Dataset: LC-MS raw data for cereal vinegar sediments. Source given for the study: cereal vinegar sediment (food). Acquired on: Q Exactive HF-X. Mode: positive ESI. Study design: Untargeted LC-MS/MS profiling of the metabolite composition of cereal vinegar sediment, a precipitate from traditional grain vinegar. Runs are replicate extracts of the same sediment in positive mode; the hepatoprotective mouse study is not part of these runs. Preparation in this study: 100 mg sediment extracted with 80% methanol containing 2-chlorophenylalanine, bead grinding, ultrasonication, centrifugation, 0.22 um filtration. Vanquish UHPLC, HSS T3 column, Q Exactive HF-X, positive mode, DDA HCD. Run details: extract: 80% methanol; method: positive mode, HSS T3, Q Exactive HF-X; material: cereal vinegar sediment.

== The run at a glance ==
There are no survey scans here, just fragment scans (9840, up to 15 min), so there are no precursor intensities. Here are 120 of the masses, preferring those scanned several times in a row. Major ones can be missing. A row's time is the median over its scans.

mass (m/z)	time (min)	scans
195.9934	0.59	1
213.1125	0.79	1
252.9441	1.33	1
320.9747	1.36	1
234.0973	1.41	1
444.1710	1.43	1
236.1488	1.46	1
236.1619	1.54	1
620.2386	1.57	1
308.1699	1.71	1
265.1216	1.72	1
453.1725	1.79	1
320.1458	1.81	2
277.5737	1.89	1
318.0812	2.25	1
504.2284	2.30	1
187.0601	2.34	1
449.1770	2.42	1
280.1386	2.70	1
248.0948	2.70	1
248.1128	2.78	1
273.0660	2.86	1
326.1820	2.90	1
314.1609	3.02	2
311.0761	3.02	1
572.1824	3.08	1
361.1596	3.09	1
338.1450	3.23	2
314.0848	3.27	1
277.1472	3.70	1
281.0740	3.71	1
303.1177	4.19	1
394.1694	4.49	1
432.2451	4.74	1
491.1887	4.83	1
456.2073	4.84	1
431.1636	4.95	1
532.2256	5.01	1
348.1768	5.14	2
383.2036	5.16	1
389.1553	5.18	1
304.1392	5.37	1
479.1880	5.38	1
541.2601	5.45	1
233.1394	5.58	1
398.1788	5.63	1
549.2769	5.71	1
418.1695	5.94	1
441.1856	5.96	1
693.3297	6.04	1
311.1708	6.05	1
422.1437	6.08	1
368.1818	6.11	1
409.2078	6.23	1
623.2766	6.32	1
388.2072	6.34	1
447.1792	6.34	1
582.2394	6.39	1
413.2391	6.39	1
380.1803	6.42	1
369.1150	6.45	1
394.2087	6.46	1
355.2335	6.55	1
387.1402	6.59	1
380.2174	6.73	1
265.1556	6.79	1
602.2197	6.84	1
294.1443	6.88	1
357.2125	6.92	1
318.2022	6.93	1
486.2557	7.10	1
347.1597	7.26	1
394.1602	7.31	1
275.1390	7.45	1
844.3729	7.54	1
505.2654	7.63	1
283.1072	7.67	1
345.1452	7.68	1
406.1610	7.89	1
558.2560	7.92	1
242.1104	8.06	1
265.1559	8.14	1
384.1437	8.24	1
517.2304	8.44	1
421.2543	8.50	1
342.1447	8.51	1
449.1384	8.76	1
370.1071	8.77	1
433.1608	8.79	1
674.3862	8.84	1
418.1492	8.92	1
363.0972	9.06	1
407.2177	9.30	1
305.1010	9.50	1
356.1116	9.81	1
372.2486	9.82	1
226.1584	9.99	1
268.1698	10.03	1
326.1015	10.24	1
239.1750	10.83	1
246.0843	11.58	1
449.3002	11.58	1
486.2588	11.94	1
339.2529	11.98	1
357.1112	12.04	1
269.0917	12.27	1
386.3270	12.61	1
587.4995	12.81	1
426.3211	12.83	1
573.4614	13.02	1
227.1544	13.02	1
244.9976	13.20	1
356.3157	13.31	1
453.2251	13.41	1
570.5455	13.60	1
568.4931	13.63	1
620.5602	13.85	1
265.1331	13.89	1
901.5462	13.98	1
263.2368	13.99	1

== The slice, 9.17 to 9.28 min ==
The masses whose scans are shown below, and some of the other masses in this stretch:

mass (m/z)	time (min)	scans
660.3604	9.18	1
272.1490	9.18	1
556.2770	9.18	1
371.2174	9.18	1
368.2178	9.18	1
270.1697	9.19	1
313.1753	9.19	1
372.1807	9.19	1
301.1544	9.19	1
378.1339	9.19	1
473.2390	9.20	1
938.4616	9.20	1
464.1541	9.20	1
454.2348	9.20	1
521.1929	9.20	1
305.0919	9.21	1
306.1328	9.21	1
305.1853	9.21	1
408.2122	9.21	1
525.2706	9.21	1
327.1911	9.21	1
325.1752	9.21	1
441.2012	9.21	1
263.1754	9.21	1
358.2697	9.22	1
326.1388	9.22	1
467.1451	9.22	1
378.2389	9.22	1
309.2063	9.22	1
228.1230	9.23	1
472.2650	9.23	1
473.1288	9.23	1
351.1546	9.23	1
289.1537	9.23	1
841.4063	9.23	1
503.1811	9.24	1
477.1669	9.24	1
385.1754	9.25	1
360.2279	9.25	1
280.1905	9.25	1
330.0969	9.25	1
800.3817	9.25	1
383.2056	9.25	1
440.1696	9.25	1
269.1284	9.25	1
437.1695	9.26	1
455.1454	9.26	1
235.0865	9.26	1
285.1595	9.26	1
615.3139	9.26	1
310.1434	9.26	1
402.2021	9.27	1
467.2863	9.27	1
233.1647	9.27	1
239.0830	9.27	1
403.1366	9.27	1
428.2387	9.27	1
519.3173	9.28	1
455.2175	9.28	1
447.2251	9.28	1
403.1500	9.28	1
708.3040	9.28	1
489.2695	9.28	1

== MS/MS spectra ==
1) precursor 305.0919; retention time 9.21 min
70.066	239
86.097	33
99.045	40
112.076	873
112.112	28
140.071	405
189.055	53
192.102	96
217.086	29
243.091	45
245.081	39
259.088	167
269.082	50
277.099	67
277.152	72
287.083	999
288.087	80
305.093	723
C18H13N2O3+; most likely C18H12N2O3 as [M+H]+. No structure assigned.

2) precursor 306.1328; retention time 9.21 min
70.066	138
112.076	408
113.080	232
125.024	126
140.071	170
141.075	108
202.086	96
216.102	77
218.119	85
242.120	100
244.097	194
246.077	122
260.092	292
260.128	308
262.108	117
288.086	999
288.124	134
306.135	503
C16H20NO5+; most likely C16H19NO5 as [M+H]+. No structure assigned.
Peak assignments: 306.135 = C16H20NO5+ (precursor); 288.124 = C16H18NO4+; 262.108 = C14H16NO4+; 260.128 = C15H18NO3+; 260.092 = C14H14NO4+; 246.077 = C13H12NO4+; 244.097 = C14H14NO3+; 218.119 = C13H16NO2+; 202.086 = C12H12NO2+; 140.071 = C7H10NO2+; 125.024 = C6H5O3+; 112.076 = C6H10NO+; 70.066 = C4H8N+

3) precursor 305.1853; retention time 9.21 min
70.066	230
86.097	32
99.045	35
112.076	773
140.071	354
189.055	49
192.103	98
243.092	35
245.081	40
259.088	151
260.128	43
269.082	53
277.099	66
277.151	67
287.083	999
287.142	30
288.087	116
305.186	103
Ion formula probably C17H25N2O3+. This ion alone may not settle the call.
Peak assignments: 305.186 = C17H25N2O3+ (precursor); 260.128 = C15H18NO3+; 192.103 = C11H14NO2+; 189.055 = C11H9O3+; 140.071 = C7H10NO2+; 112.076 = C6H10NO+; 70.066 = C4H8N+

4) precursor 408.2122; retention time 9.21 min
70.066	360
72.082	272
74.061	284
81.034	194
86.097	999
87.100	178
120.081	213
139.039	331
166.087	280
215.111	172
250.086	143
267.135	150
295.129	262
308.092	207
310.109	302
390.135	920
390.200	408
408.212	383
Fragments with one fitting formula: 166.087 C9H12NO2+, 139.039 C7H7O3+, 86.097 C5H12N+, 81.034 C5H5O+, 72.082 C4H10N+. Possible markers: 86.097 (leucine or isoleucine immonium).

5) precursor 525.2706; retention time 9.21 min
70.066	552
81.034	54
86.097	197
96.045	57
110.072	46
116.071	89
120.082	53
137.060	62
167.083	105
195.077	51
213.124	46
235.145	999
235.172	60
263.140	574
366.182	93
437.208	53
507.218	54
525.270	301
Ion formula probably C28H37N4O6+. Likely class: Carboxylic acids and derivatives.
Peak assignments: 525.270 = C28H37N4O6+ (precursor); 437.208 = C25H29N2O5+; 366.182 = C21H24N3O3+; 263.140 = C14H19N2O3+; 235.145 = C13H19N2O2+; 213.124 = C10H17N2O3+; 195.077 = C9H11N2O3+; 167.083 = C8H11N2O2+; 137.060 = C8H9O2+; 120.082 = C8H10N+; 116.071 = C5H10NO2+; 110.072 = C5H8N3+; 96.045 = C5H6NO+; 86.097 = C5H12N+; 81.034 = C5H5O+; 70.066 = C4H8N+

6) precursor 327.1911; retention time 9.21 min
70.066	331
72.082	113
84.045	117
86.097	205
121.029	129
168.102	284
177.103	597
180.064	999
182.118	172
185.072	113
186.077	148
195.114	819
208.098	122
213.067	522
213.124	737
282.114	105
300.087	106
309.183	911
Ion formula probably C16H27N2O5+.
Peak assignments: 309.183 = C16H25N2O4+; 213.124 = C10H17N2O3+; 208.098 = C11H14NO3+; 195.114 = C10H15N2O2+; 186.077 = C8H12NO4+; 182.118 = C10H16NO2+; 177.103 = C10H13N2O+; 168.102 = C9H14NO2+; 121.029 = C7H5O2+; 86.097 = C5H12N+; 84.045 = C4H6NO+; 72.082 = C4H10N+; 70.066 = C4H8N+
Possible structures for C16H26N2O5 [M+H]+ (probability): 0.38 O=C(CC1OC(CNC(=O)C2CCCC2)C(O)C1O)NC1CC1; 0.62 other

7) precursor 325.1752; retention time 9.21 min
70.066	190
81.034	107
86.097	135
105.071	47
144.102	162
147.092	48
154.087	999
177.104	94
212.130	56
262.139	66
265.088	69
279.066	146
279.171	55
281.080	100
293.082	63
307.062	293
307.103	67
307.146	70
Ion formula probably C16H25N2O5+.
Peak assignments: 279.171 = C15H23N2O3+; 212.130 = C11H18NO3+; 177.104 = C10H13N2O+; 154.087 = C8H12NO2+; 147.092 = C9H11N2+; 144.102 = C7H14NO2+; 105.071 = C8H9+; 86.097 = C5H12N+; 81.034 = C5H5O+; 70.066 = C4H8N+

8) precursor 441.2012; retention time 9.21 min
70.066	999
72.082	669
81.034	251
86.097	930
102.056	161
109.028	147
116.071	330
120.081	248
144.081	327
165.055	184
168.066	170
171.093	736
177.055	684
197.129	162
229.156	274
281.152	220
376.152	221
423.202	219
Fragments with one fitting formula: 171.093 C11H11N2+, 168.066 C8H10NO3+, 144.081 C10H10N+, 120.081 C8H10N+, 116.071 C5H10NO2+, 102.056 C4H8NO2+, 86.097 C5H12N+, 81.034 C5H5O+, 72.082 C4H10N+, 70.066 C4H8N+. Possible markers: 120.081 (phenylalanine immonium), 86.097 (leucine or isoleucine immonium), 70.066 (proline immonium).

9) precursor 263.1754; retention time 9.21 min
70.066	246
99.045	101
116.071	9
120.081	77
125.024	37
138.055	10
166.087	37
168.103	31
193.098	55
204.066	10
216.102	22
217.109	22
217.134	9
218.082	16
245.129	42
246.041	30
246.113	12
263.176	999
C15H23N2O2+; most likely C15H22N2O2 as [M+H]+. No structure assigned.
Peak assignments: 263.176 = C15H23N2O2+ (precursor); 193.098 = C10H13N2O2+; 168.103 = C9H14NO2+; 166.087 = C9H12NO2+; 120.081 = C8H10N+; 99.045 = C5H7O2+; 70.066 = C4H8N+

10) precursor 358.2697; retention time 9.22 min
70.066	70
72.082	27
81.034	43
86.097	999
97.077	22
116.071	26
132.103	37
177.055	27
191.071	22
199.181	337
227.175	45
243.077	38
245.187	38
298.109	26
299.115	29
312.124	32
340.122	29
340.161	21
C18H36N3O4+; most likely C18H35N3O4 as [M+H]+. No structure assigned.
Peak assignments: 199.181 = C11H23N2O+; 86.097 = C5H12N+; 81.034 = C5H5O+; 70.066 = C4H8N+
Possible structures for C18H35N3O4 [M+H]+ (probability): 0.15 Leu-leu-leu, CC(C)CC(N)C(=O)NC(CC(C)C)C(=O)NC(CC(C)C)C(=O)O; 0.04 Ile-Ile-Ile, CCC(C)C(N)C(=O)NC(C(=O)NC(C(=O)O)C(C)CC)C(C)CC; 0.81 other

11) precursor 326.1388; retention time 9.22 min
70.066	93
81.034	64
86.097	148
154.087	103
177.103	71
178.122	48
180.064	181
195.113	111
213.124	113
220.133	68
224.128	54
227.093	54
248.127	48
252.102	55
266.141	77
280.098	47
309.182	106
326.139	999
Precursor loses C2H6O to 280.098. Fragments with one fitting formula: 154.087 C8H12NO2+, 86.097 C5H12N+, 81.034 C5H5O+. Possible markers: 86.097 (leucine or isoleucine immonium).

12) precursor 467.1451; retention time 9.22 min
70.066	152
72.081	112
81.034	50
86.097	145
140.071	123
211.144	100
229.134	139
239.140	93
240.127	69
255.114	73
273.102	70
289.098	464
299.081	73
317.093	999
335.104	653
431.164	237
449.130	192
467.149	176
Precursor loses C5H8O4 to 335.104. Fragments with one fitting formula: 140.071 C7H10NO2+, 86.097 C5H12N+, 72.081 C4H10N+, 70.066 C4H8N+. Possible markers: 70.066 (proline immonium).

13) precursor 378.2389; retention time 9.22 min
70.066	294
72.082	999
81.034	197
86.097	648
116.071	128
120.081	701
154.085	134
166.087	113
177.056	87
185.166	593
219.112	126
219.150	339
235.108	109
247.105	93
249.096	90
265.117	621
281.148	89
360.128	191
[M+H]+ of C20H31N3O4; a weak lead is Leu-Val-Phe, CC(C)CC(N)C(=O)NC(C(=O)NC(Cc1ccccc1)C(=O)O)C(C)C or something close to it. Likely class: Polypeptides.
Peak assignments: 235.108 = C12H15N2O3+; 219.150 = C13H19N2O+; 185.166 = C10H21N2O+; 177.056 = C10H9O3+; 166.087 = C9H12NO2+; 120.081 = C8H10N+; 116.071 = C5H10NO2+; 86.097 = C5H12N+; 81.034 = C5H5O+; 72.082 = C4H10N+; 70.066 = C4H8N+

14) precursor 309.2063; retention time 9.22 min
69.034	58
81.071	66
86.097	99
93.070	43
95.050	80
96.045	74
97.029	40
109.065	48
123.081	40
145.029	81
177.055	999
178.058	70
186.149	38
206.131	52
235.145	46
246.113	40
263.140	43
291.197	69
Ion formula probably C18H29O4+. The call may need more than this one scan. Much of the strong signal is not assigned to this ion.

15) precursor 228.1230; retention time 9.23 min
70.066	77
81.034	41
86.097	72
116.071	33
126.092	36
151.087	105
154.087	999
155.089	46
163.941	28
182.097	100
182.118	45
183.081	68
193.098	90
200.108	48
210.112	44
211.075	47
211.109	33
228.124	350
C11H18NO4+; most likely C11H17NO4 as [M+H]+. No structure assigned. Likely class: Carboxylic acids and derivatives.
Peak assignments: 228.124 = C11H18NO4+ (precursor); 182.118 = C10H16NO2+; 154.087 = C8H12NO2+; 86.097 = C5H12N+; 81.034 = C5H5O+; 70.066 = C4H8N+

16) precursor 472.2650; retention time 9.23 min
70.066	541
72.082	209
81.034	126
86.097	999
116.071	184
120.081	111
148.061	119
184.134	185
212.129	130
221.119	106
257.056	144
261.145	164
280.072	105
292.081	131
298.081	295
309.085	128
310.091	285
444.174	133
Fragments with one fitting formula: 120.081 C8H10N+, 116.071 C5H10NO2+, 86.097 C5H12N+, 81.034 C5H5O+, 72.082 C4H10N+, 70.066 C4H8N+. Possible markers: 86.097 (leucine or isoleucine immonium), 70.066 (proline immonium). Ranked ion formulas (unconfirmed): C22H38N3O8+ 0.24.

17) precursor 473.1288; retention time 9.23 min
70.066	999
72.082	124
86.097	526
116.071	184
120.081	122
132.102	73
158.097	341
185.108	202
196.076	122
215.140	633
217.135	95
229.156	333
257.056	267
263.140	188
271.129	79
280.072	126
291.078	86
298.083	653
Fragments with one fitting formula: 158.097 C11H12N+, 132.102 C6H14NO2+, 120.081 C8H10N+, 116.071 C5H10NO2+, 86.097 C5H12N+, 72.082 C4H10N+, 70.066 C4H8N+. Possible markers: 86.097 (leucine or isoleucine immonium), 70.066 (proline immonium).

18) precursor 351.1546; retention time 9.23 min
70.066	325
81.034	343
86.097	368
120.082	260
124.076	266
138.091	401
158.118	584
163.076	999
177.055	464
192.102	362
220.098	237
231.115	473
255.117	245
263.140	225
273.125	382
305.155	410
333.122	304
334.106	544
Ion formula probably C17H23N2O6+.
Peak assignments: 333.122 = C17H19NO6+•; 273.125 = C15H17N2O3+; 263.140 = C14H19N2O3+; 231.115 = C13H15N2O2+; 220.098 = C12H14NO3+; 192.102 = C11H14NO2+; 177.055 = C10H9O3+; 163.076 = C10H11O2+; 158.118 = C8H16NO2+; 138.091 = C8H12NO+; 124.076 = C7H10NO+; 120.082 = C8H10N+; 86.097 = C5H12N+; 81.034 = C5H5O+; 70.066 = C4H8N+

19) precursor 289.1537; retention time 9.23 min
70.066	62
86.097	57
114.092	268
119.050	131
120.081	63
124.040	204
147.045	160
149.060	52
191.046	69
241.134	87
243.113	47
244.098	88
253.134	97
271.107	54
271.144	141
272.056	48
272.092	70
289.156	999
Precursor loses H2O to 271.144, 2 H2O to 253.134, C2H7N to 244.098, C2H6O to 243.113. Ranked ion formulas (unconfirmed): C16H21N2O3+ 0.69. If right, neutral C16H20N2O3, [M+H]+. If C16H21N2O3+: fragment formulas: 244.098 C14H14NO3+, 241.134 C15H17N2O+, 191.046 C9H7N2O3+, 149.060 C9H9O2+, 147.045 C9H7O2+, 124.040 C6H6NO2+, 120.081 C8H10N+, 119.050 C8H7O+, 114.092 C6H12NO+, 86.097 C5H12N+, 70.066 C4H8N+.

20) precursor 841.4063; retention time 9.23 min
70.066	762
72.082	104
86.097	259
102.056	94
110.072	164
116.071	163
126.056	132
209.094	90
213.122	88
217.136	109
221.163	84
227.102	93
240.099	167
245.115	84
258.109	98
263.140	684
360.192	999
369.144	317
Fragments with one fitting formula: 126.056 C6H8NO2+, 116.071 C5H10NO2+, 110.072 C5H8N3+, 102.056 C4H8NO2+, 86.097 C5H12N+, 72.082 C4H10N+. Possible markers: 110.072 (histidine immonium), 86.097 (leucine or isoleucine immonium).

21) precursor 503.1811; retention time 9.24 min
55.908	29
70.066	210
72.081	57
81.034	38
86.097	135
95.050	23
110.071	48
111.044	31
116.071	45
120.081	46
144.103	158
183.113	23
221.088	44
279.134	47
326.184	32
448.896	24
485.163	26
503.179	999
Fragments with one fitting formula: 144.103 C7H14NO2+, 116.071 C5H10NO2+, 110.071 C5H8N3+, 95.050 C6H7O+, 86.097 C5H12N+, 81.034 C5H5O+, 72.081 C4H10N+, 70.066 C4H8N+. Possible markers: 110.071 (histidine immonium), 86.097 (leucine or isoleucine immonium), 70.066 (proline immonium).

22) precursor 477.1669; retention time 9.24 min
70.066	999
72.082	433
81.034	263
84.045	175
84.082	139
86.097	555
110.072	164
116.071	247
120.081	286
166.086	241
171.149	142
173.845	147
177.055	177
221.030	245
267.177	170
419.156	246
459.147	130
Fragments with one fitting formula: 120.081 C8H10N+, 116.071 C5H10NO2+, 110.072 C5H8N3+, 86.097 C5H12N+, 84.082 C5H10N+, 84.045 C4H6NO+, 81.034 C5H5O+, 72.082 C4H10N+, 70.066 C4H8N+. Possible markers: 120.081 (phenylalanine immonium), 110.072 (histidine immonium), 86.097 (leucine or isoleucine immonium).

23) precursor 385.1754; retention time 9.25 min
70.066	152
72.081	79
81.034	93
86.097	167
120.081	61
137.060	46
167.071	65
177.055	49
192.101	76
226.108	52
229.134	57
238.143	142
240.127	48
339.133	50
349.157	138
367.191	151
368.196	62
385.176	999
Ion formula probably C21H25N2O5+. A better scan would help confirm this.
Peak assignments: 385.176 = C21H25N2O5+ (precursor); 349.157 = C21H21N2O3+; 240.127 = C15H16N2O+•; 229.134 = C14H17N2O+; 226.108 = C11H16NO4+; 177.055 = C10H9O3+; 167.071 = C9H11O3+; 137.060 = C8H9O2+; 120.081 = C8H10N+; 86.097 = C5H12N+; 81.034 = C5H5O+; 72.081 = C4H10N+; 70.066 = C4H8N+

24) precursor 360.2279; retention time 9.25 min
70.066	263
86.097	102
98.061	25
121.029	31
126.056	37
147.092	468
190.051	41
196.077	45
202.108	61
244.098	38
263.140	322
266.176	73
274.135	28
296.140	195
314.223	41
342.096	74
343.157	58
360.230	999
Composition C20H30N3O3+; not identified further. This ion alone may not settle the call.
Peak assignments: 360.230 = C20H30N3O3+ (precursor); 266.176 = C15H24NO3+; 263.140 = C14H19N2O3+; 244.098 = C14H14NO3+; 196.077 = C13H10NO+; 190.051 = C10H8NO3+; 147.092 = C9H11N2+; 126.056 = C6H8NO2+; 121.029 = C7H5O2+; 98.061 = C5H8NO+; 86.097 = C5H12N+; 70.066 = C4H8N+

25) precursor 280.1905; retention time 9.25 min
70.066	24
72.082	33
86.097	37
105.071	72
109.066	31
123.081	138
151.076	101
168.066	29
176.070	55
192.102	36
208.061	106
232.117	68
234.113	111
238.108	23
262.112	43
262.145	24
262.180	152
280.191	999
Composition C16H26NO3+; not identified further.

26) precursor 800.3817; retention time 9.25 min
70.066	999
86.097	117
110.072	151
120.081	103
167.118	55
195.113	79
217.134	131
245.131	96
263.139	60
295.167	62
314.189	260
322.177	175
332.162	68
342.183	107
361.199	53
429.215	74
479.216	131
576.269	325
Fragments with one fitting formula: 120.081 C8H10N+, 86.097 C5H12N+, 70.066 C4H8N+. Possible markers: 70.066 (proline immonium).

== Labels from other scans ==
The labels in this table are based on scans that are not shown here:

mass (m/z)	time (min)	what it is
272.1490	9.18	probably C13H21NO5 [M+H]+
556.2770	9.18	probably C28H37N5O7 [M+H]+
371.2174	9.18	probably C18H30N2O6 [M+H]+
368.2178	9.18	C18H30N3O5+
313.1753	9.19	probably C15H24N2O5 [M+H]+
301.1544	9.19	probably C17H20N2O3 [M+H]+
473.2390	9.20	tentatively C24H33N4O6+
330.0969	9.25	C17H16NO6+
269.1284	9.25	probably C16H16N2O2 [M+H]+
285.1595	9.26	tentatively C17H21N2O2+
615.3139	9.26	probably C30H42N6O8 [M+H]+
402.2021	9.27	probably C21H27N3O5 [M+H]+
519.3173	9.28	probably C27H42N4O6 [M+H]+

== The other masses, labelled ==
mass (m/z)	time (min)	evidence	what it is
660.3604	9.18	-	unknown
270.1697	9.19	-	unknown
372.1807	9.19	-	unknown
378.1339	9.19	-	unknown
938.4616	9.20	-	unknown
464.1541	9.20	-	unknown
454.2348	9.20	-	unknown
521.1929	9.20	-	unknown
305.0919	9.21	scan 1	probably C18H12N2O3 [M+H]+
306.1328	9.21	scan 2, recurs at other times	probably C16H19NO5 [M+H]+ (perhaps background, or a peak's tail)
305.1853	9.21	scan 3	tentatively C17H25N2O3+
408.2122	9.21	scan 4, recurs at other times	unknown (perhaps background, or a peak's tail)
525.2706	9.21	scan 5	tentatively C28H37N4O6+
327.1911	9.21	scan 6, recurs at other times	tentatively C16H27N2O5+ (perhaps background, or a peak's tail)
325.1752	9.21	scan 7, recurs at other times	tentatively C16H25N2O5+ (perhaps background, or a peak's tail)
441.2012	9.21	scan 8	unknown
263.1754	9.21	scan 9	probably C15H22N2O2 [M+H]+
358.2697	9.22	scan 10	probably C18H35N3O4 [M+H]+
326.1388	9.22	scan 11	unknown
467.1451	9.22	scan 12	unknown
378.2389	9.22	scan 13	tentatively Leu-Val-Phe or an isomer, C20H31N3O4 [M+H]+
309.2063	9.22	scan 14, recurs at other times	tentatively C18H29O4+ (the spectrum may be mixed) (perhaps background, or a peak's tail)
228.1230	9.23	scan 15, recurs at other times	probably C11H17NO4 [M+H]+ (perhaps background, or a peak's tail)
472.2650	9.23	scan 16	unknown
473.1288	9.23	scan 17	unknown
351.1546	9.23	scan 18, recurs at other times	tentatively C17H23N2O6+ (perhaps background, or a peak's tail)
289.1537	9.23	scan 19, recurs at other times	unknown (perhaps background, or a peak's tail)
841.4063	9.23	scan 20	unknown
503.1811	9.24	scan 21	unknown
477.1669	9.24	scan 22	unknown
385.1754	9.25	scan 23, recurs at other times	tentatively C21H25N2O5+ (perhaps background, or a peak's tail)
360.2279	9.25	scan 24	probably C20H30N3O3+
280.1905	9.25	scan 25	probably C16H26NO3+
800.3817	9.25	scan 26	unknown
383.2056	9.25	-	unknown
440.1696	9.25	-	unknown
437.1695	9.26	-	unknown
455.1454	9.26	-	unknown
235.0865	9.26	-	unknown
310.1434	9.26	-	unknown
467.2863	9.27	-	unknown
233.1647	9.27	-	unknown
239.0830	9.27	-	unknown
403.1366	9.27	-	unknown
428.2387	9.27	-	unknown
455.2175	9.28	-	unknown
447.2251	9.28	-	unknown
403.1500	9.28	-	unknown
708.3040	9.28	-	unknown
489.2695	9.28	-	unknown